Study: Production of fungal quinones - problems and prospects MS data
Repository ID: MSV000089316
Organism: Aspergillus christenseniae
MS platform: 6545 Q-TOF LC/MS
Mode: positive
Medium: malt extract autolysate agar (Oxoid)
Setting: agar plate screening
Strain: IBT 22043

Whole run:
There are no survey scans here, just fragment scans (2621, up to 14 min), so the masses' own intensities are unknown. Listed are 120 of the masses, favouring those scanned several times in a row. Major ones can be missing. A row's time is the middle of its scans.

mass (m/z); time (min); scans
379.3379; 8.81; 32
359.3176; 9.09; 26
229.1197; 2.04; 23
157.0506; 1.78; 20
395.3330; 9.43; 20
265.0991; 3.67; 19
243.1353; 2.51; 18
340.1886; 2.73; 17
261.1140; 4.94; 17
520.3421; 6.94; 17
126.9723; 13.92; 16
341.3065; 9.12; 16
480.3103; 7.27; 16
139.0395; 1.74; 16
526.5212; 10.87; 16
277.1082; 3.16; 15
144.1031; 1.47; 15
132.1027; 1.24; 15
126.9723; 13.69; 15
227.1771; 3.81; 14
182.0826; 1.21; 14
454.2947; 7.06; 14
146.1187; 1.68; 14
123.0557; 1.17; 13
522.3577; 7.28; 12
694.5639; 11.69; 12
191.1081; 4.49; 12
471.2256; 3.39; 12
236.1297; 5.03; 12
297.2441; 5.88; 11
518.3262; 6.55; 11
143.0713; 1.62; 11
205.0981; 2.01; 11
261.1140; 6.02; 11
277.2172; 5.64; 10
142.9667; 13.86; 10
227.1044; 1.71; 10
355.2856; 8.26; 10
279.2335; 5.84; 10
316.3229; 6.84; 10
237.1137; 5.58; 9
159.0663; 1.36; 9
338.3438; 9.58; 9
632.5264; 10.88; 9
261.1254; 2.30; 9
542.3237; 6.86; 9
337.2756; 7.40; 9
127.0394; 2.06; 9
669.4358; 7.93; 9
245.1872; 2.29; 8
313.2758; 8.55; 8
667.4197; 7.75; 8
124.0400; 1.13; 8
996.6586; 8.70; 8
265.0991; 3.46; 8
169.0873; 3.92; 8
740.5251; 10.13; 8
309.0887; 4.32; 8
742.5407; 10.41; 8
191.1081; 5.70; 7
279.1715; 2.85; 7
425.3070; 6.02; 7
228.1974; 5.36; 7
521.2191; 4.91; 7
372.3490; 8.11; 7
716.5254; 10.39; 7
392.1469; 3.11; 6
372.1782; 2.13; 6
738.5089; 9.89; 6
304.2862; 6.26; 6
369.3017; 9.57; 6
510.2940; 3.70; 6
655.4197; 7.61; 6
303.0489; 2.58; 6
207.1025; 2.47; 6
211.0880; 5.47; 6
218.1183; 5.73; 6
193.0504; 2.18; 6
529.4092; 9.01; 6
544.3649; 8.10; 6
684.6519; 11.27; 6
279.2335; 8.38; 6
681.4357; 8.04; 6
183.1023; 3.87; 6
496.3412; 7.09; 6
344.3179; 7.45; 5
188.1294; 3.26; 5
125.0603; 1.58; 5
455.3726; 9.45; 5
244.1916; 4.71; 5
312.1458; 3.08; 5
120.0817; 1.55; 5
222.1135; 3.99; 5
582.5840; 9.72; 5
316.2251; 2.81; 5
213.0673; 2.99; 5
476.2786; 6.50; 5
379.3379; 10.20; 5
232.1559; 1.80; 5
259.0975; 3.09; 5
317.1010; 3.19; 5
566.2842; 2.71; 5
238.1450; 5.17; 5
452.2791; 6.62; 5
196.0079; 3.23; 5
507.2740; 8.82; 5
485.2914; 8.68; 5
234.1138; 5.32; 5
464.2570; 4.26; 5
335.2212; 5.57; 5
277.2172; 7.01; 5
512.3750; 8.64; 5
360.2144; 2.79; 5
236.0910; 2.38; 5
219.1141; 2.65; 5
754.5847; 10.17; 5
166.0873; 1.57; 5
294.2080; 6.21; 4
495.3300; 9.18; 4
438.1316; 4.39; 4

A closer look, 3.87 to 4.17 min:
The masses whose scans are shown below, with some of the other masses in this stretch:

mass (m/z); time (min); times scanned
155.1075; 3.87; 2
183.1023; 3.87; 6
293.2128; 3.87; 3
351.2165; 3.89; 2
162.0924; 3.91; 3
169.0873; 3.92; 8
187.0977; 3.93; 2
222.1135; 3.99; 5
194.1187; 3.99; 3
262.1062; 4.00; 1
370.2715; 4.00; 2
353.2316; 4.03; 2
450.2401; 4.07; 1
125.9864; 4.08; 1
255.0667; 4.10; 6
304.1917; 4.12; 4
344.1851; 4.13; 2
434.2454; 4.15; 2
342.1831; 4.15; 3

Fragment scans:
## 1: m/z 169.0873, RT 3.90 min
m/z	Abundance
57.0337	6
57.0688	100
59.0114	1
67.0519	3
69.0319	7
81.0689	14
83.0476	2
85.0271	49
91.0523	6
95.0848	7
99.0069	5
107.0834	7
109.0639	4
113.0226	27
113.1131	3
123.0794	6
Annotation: The ion is C9H13O3+. Estimated probability 0.99.
Assigned peaks: 57.0337 C3H5O+; 57.0688 C4H9+; 81.0689 C6H9+ (loss of C3H4O3); 85.0271 C4H5O2+ (loss of C5H8O); 95.0848 C7H11+ (loss of C2H2O3); 99.0069 C4H3O3+ (loss of C5H10); 113.0226 C5H5O3+ (loss of C4H8); 123.0794 C8H11O+ (loss of CH2O2)

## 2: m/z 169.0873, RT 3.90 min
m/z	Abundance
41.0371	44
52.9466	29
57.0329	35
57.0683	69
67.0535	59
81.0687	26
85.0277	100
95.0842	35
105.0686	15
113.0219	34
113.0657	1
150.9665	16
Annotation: The ion is C9H13O3+. Estimated probability 0.99.
Assigned peaks: 57.0329 C3H5O+; 67.0535 C5H7+; 81.0687 C6H9+ (loss of C3H4O3); 85.0277 C4H5O2+ (loss of C5H8O); 95.0842 C7H11+ (loss of C2H2O3); 105.0686 C8H9+ (loss of CH2O2 + H2O); 113.0219 C5H5O3+ (loss of C4H8)

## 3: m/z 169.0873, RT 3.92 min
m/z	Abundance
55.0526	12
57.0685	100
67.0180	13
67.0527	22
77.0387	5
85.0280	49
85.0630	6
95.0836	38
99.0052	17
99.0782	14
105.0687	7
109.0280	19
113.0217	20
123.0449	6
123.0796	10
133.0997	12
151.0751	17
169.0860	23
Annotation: Likely formula C9H12O3 ([M+H]+, ion C9H13O3+). This scan alone may not settle the call. Estimated probability 0.80.
Candidates for C9H12O3 [M+H]+, with the chance of each: furan-3-yl 2,2-dimethylpropanoate, CC(C)(C)C(=O)Oc1ccoc1 (0.12); 2-(furan-2-yloxy)oxane, c1coc(OC2CCCCO2)c1 (0.06); not listed (0.82)
Assigned peaks: 57.0685 C4H9+; 67.0180 C4H3O+; 77.0387 C6H5+ (loss of C3H8O3); 85.0280 C4H5O2+ (loss of C5H8O); 105.0687 C8H9+ (loss of CH2O2 + H2O); 109.0280 C6H5O2+ (loss of C3H8O); 113.0217 C5H5O3+ (loss of C4H8); 123.0796 C8H11O+ (loss of CH2O2); 151.0751 C9H11O2+ (loss of H2O); 169.0860 C9H13O3+ precursor

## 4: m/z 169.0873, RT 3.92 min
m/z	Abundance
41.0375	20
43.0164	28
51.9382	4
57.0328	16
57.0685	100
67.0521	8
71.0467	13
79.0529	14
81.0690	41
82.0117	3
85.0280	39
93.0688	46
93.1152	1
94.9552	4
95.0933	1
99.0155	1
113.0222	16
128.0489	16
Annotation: Likely formula C9H12O3 ([M+H]+, ion C9H13O3+). Estimated probability 0.78.
Assigned peaks: 41.0375 C3H5+; 57.0328 C3H5O+; 57.0685 C4H9+; 79.0529 C6H7+ (loss of C3H6O3); 81.0690 C6H9+ (loss of C3H4O3); 85.0280 C4H5O2+ (loss of C5H8O); 93.0688 C7H9+ (loss of C2H4O3); 113.0222 C5H5O3+ (loss of C4H8)

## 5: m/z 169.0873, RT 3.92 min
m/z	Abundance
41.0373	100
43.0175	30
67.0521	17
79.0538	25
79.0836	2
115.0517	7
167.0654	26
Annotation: Tentative composition C9H13O3+. Estimated probability 0.62.
Candidates for C9H12O3 [M+H]+, with the chance of each: 2,6-Dimethoxy-4-methylphenol, COc1cc(C)cc(OC)c1O (0.15); not listed (0.85)
Assigned peaks: 41.0373 C3H5+; 43.0175 C2H3O+; 79.0538 C6H7+ (loss of C3H6O3)

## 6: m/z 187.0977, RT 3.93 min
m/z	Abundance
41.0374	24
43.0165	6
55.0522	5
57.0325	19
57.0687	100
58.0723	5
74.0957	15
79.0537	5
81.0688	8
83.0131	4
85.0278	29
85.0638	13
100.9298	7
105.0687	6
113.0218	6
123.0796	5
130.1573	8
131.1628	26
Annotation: The ion is C9H15O4+. Estimated probability 0.92.
Candidates for C9H14O4 [M+H]+, with the chance of each: (2-oxooxolan-3-yl) 2-methylbutanoate, CCC(C)C(=O)OC1CCOC1=O (0.10); not listed (0.90)
Assigned peaks: 41.0374 C3H5+; 57.0325 C3H5O+; 57.0687 C4H9+; 79.0537 C6H7+; 81.0688 C6H9+; 83.0131 C4H3O2+; 85.0278 C4H5O2+; 85.0638 C5H9O+; 105.0687 C8H9+; 113.0218 C5H5O3+ (loss of C4H10O); 123.0796 C8H11O+ (loss of CH2O2 + H2O)

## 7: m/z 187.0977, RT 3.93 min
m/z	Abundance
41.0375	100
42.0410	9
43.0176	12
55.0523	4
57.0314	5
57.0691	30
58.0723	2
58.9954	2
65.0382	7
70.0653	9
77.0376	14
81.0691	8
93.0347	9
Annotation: Tentative composition C9H15O4+. Estimated probability 0.65.
Assigned peaks: 41.0375 C3H5+; 43.0176 C2H3O+; 57.0691 C4H9+; 65.0382 C5H5+; 77.0376 C6H5+; 81.0691 C6H9+

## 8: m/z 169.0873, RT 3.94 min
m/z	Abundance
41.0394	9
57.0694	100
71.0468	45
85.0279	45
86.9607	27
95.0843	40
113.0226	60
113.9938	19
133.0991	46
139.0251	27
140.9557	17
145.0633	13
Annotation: Likely formula C9H12O3 ([M+H]+, ion C9H13O3+). Estimated probability 0.72.
Assigned peaks: 57.0694 C4H9+; 85.0279 C4H5O2+ (loss of C5H8O); 95.0843 C7H11+ (loss of C2H2O3); 113.0226 C5H5O3+ (loss of C4H8)

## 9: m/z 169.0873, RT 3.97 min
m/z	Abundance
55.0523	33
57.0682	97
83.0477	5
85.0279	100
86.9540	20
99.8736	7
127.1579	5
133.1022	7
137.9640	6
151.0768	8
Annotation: Likely formula C9H12O3 ([M+H]+, ion C9H13O3+). Much of the strong signal is not assigned to this ion.

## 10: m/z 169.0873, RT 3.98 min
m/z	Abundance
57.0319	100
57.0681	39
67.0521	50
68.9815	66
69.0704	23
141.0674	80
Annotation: The ion is C9H13O3+. This scan alone may not settle the call. Much of the strong signal is not assigned to this ion.

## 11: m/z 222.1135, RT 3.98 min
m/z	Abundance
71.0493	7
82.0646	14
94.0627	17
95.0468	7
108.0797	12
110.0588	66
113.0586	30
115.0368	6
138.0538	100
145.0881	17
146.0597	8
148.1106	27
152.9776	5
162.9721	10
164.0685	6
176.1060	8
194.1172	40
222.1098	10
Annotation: Likely formula C12H15NO3 ([M+H]+, ion C12H16NO3+). Estimated probability 0.77.
Assigned peaks: 71.0493 C4H7O+; 82.0646 C5H8N+; 108.0797 C7H10N+; 110.0588 C6H8NO+; 113.0586 C6H9O2+; 138.0538 C7H8NO2+ (loss of C5H8O); 145.0881 C10H11N+•; 146.0597 C9H8NO+ (loss of C3H8O2); 148.1106 C10H14N+ (loss of C2H2O3); 164.0685 C9H10NO2+ (loss of C3H6O); 176.1060 C11H14NO+ (loss of CH2O2); 194.1172 C11H16NO2+ (loss of CO); 222.1098 C12H16NO3+ precursor

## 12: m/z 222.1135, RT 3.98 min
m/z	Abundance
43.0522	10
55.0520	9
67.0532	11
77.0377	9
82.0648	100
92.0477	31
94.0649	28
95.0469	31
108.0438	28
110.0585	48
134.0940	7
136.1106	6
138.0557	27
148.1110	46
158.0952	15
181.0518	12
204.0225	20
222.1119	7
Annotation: Likely formula C12H15NO3 ([M+H]+, ion C12H16NO3+). Estimated probability 0.91.
Assigned peaks: 67.0532 C5H7+; 77.0377 C6H5+; 82.0648 C5H8N+; 94.0649 C6H8N+; 108.0438 C6H6NO+; 110.0585 C6H8NO+; 136.1106 C9H14N+ (loss of C3H2O3); 148.1110 C10H14N+ (loss of C2H2O3); 158.0952 C11H12N+ (loss of CH2O2 + H2O); 222.1119 C12H16NO3+ precursor

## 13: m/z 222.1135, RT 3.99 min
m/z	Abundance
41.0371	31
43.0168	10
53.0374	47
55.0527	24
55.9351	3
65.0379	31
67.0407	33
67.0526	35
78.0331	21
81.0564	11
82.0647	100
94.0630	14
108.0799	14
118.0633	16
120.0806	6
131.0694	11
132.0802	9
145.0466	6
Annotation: Likely formula C12H15NO3 ([M+H]+, ion C12H16NO3+). Estimated probability 0.93.
Assigned peaks: 43.0168 C2H3O+; 53.0374 C4H5+; 65.0379 C5H5+; 78.0331 C5H4N+; 82.0647 C5H8N+; 108.0799 C7H10N+; 118.0633 C8H8N+; 120.0806 C8H10N+; 131.0694 C6H11O3+ (loss of C6H5N); 132.0802 C9H10N+ (loss of C3H6O3)

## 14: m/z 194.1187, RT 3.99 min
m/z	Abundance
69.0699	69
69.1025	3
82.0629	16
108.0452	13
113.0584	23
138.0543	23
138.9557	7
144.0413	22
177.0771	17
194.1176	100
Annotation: Likely formula C11H15NO2 ([M+H]+, ion C11H16NO2+). Estimated probability 0.80.
Candidates for C11H15NO2 [M+H]+, with the chance of each: 2-methyl-1-(3-methylbut-2-enyl)pyrrole-3-carboxylic acid, CC(C)=CCn1ccc(C(=O)O)c1C (0.07); 3-methyl-1-(3-methylbut-2-enyl)pyrrole-2-carboxylic acid, CC(C)=CCn1ccc(C)c1C(=O)O (0.03); not listed (0.90)
Assigned peaks: 69.0699 C5H9+; 113.0584 C6H9O2+ (loss of C5H7N); 138.0543 C7H8NO2+ (loss of C4H8); 194.1176 C11H16NO2+ precursor

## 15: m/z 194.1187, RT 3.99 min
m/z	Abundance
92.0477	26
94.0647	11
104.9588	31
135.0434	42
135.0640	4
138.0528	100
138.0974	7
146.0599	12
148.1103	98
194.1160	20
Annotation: Likely formula C11H15NO2 ([M+H]+, ion C11H16NO2+). Estimated probability 0.97.
Candidates for C11H15NO2 [M+H]+, with the chance of each: Isobutamben, CC(C)COC(=O)c1ccc(N)cc1 (0.15); not listed (0.85)
Assigned peaks: 94.0647 C6H8N+; 135.0434 C8H7O2+ (loss of C3H9N); 146.0599 C9H8NO+; 148.1103 C10H14N+ (loss of CH2O2); 194.1160 C11H16NO2+ precursor

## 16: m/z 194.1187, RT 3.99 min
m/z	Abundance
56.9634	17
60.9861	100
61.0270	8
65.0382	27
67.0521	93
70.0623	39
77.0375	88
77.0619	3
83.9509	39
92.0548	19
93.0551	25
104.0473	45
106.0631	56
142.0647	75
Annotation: Likely formula C11H15NO2 ([M+H]+, ion C11H16NO2+). Much of the strong signal is not assigned to this ion.

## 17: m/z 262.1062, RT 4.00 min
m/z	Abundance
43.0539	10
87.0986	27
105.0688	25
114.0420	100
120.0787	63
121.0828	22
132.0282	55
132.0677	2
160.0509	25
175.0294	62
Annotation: Tentative composition C12H17NNaO4+. This scan alone may not settle the call.

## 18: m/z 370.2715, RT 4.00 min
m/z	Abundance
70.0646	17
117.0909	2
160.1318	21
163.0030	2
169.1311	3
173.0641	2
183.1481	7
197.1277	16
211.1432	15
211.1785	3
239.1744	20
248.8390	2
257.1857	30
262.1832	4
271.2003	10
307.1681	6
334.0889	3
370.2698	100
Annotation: Likely formula C19H35N3O4 ([M+H]+, ion C19H36N3O4+). Estimated probability 0.90.
Candidates for C19H35N3O4 [M+H]+, with the chance of each: CCCCCCC(N)C(=O)N1CCCC1C(=O)NC(C(=O)O)C(C)CC (0.06); CCOC(=O)C(CC(C)C)NC(=O)C1CCCN1C(=O)C(N)CC(C)C (in silico) (0.04); not listed (0.90)
Assigned peaks: 70.0646 C4H8N+; 117.0909 C6H13O2+; 160.1318 C8H18NO2+; 183.1481 C10H19N2O+; 197.1277 C10H17N2O2+; 211.1432 C11H19N2O2+; 211.1785 C12H23N2O+; 239.1744 C13H23N2O2+; 257.1857 C16H23N3+•; 271.2003 C14H27N2O3+ (loss of C5H9NO); 370.2698 C19H36N3O4+ precursor

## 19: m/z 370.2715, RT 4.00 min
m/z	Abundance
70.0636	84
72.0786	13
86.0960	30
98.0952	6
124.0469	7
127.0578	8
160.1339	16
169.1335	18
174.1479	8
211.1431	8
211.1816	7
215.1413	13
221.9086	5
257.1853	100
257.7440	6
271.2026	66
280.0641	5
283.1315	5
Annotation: Likely formula C19H35N3O4 ([M+H]+, ion C19H36N3O4+). This scan alone may not settle the call. Estimated probability 0.83.
Assigned peaks: 86.0960 C5H12N+; 98.0952 C6H12N+; 174.1479 C9H20NO2+; 211.1431 C11H19N2O2+; 257.1853 C13H25N2O3+; 271.2026 C17H25N3+•

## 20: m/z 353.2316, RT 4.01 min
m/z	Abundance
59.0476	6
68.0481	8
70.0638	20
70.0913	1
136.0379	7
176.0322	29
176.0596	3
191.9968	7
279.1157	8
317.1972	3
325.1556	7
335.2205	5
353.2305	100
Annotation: Fragments with one fitting formula: 70.0638 C4H8N+, 68.0481 C4H6N+. Commonly read as 70.0638 (proline immonium), though other structures fit.

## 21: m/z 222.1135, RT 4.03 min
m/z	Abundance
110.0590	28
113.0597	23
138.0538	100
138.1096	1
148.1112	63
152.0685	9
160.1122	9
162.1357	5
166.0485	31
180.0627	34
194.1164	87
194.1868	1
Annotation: Likely formula C12H15NO3 ([M+H]+, ion C12H16NO3+). Estimated probability 0.74.
Candidates for C12H15NO3 [M+H]+, with the chance of each: CCC(C)C1C(=O)OCc2ccc(C=O)n21 (0.42); CC(C)CC1C(=O)OCc2ccc(C=O)n21 (0.15); not listed (0.43)
Assigned peaks: 110.0590 C6H8NO+; 113.0597 C6H9O2+; 138.0538 C7H8NO2+ (loss of C5H8O); 148.1112 C10H14N+ (loss of C2H2O3); 166.0485 C8H8NO3+ (loss of C4H8); 194.1164 C11H16NO2+ (loss of CO)

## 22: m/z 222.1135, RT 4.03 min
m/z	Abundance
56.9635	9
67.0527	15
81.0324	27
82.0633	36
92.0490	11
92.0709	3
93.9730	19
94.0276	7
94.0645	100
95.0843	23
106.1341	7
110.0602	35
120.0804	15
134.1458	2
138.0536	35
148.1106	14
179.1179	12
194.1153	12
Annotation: Likely formula C12H15NO3 ([M+H]+, ion C12H16NO3+). Estimated probability 0.77.
Candidates for C12H15NO3 [M+H]+, with the chance of each: CC(C)CC1C(=O)OCc2ccc(C=O)n21 (0.08); 4-(pentanoylamino)benzoic acid, CCCCC(=O)Nc1ccc(C(=O)O)cc1 (0.03); not listed (0.89)
Assigned peaks: 81.0324 C5H5O+; 92.0490 C6H6N+; 94.0276 C5H4NO+; 94.0645 C6H8N+; 95.0843 C7H11+; 110.0602 C6H8NO+; 120.0804 C8H10N+; 138.0536 C7H8NO2+ (loss of C5H8O); 148.1106 C10H14N+ (loss of C2H2O3); 194.1153 C11H16NO2+ (loss of CO)

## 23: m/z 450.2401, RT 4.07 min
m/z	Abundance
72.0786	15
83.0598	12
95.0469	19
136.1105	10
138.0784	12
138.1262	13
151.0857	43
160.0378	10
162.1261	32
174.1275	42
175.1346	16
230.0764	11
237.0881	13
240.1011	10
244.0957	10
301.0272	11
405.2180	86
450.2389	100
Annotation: Fragments with one fitting formula: 174.1275 C12H16N+, 162.1261 C11H16N+, 151.0857 C8H11N2O+, 138.1262 C9H16N+, 136.1105 C9H14N+, 83.0598 C4H7N2+.

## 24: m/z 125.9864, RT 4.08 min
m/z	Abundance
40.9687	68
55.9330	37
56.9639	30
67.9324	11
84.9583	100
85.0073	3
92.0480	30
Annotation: Likely inorganic or metal-containing ion. Estimated probability 0.80.

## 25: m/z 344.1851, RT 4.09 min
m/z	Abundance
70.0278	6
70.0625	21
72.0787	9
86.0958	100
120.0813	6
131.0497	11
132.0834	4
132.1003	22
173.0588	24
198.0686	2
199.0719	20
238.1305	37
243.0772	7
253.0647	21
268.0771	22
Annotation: Fragments with one fitting formula: 86.0958 C5H12N+, 70.0278 C3H4NO+. Commonly read as 86.0958 (leucine or isoleucine immonium), though other structures fit.

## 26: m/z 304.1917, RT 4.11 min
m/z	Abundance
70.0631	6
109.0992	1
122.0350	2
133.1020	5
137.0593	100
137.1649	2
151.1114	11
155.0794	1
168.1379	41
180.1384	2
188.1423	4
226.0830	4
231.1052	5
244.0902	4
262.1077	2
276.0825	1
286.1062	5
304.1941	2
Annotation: The ion is C18H26NO3+. This scan alone may not settle the call. Estimated probability 0.98.
Assigned peaks: 137.0593 C8H9O2+; 151.1114 C10H15O+; 168.1379 C10H18NO+; 188.1423 C13H18N+

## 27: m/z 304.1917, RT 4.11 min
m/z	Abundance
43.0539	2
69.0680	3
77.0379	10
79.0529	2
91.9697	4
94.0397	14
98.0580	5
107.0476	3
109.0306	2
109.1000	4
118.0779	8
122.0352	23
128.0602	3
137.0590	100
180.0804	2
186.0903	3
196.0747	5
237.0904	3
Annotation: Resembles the [M+H]+ spectrum of n-vanillyldecanamide (CCCCCCCCCC(=O)NCc1ccc(O)c(OC)c1, m/z 308.2220); the precursor differs by -H4. Formula C18H25NO3, [M+H]+. Most simply four fewer hydrogens (two more double bonds or rings), position undetermined. The formula is firmer than the structure.
Assigned peaks: 43.0539 C3H7+; 77.0379 C6H5+; 79.0529 C6H7+; 94.0397 C6H6O+•; 107.0476 C7H7O+; 122.0352 C7H6O2+•; 137.0590 C8H9O2+

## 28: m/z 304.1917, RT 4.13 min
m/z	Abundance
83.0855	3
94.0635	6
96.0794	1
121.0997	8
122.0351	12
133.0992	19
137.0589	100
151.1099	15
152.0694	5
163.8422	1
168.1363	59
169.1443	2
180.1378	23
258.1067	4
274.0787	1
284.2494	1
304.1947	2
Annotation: The ion is C18H26NO3+. Estimated probability 1.00. Class: Phenols.
Assigned peaks: 94.0635 C6H8N+; 121.0997 C9H13+; 122.0351 C7H6O2+•; 137.0589 C8H9O2+; 151.1099 C10H15O+; 152.0694 C8H10NO2+; 168.1363 C10H18NO+; 180.1378 C11H18NO+

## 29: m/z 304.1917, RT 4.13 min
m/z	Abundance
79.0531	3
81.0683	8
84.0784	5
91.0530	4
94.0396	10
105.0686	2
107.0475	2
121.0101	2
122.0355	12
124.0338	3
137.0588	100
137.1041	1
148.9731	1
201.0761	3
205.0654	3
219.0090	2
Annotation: The ion is C18H26NO3+. Estimated probability 1.00. Class: Phenols.
Assigned peaks: 81.0683 C6H9+; 94.0396 C6H6O+•; 122.0355 C7H6O2+•; 137.0588 C8H9O2+

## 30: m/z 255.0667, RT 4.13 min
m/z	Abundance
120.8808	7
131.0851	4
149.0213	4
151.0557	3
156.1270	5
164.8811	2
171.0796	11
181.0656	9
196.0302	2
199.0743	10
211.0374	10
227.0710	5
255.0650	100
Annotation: Tentative composition C15H11O4+.

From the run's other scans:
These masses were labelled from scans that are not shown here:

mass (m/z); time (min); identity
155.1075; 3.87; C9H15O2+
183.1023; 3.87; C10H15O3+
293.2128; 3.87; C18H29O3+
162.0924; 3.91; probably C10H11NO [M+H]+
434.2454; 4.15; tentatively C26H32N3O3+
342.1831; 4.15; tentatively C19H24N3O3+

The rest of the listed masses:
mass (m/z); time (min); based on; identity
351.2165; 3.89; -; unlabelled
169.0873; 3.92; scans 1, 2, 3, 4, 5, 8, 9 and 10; probably C9H12O3 [M+H]+
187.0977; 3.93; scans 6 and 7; C9H15O4+
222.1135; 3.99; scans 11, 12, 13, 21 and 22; probably C12H15NO3 [M+H]+
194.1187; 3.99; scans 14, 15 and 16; probably C11H15NO2 [M+H]+
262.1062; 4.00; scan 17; tentatively C12H17NNaO4+
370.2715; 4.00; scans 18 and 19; probably C19H35N3O4 [M+H]+
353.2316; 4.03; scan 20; unlabelled
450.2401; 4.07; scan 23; unlabelled
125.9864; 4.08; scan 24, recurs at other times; probably an inorganic or metal-containing ion (perhaps background, or a peak's tail)
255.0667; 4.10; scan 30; tentatively C15H11O4+
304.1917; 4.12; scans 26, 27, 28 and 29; probably C18H25NO3 [M+H]+
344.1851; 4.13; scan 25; unlabelled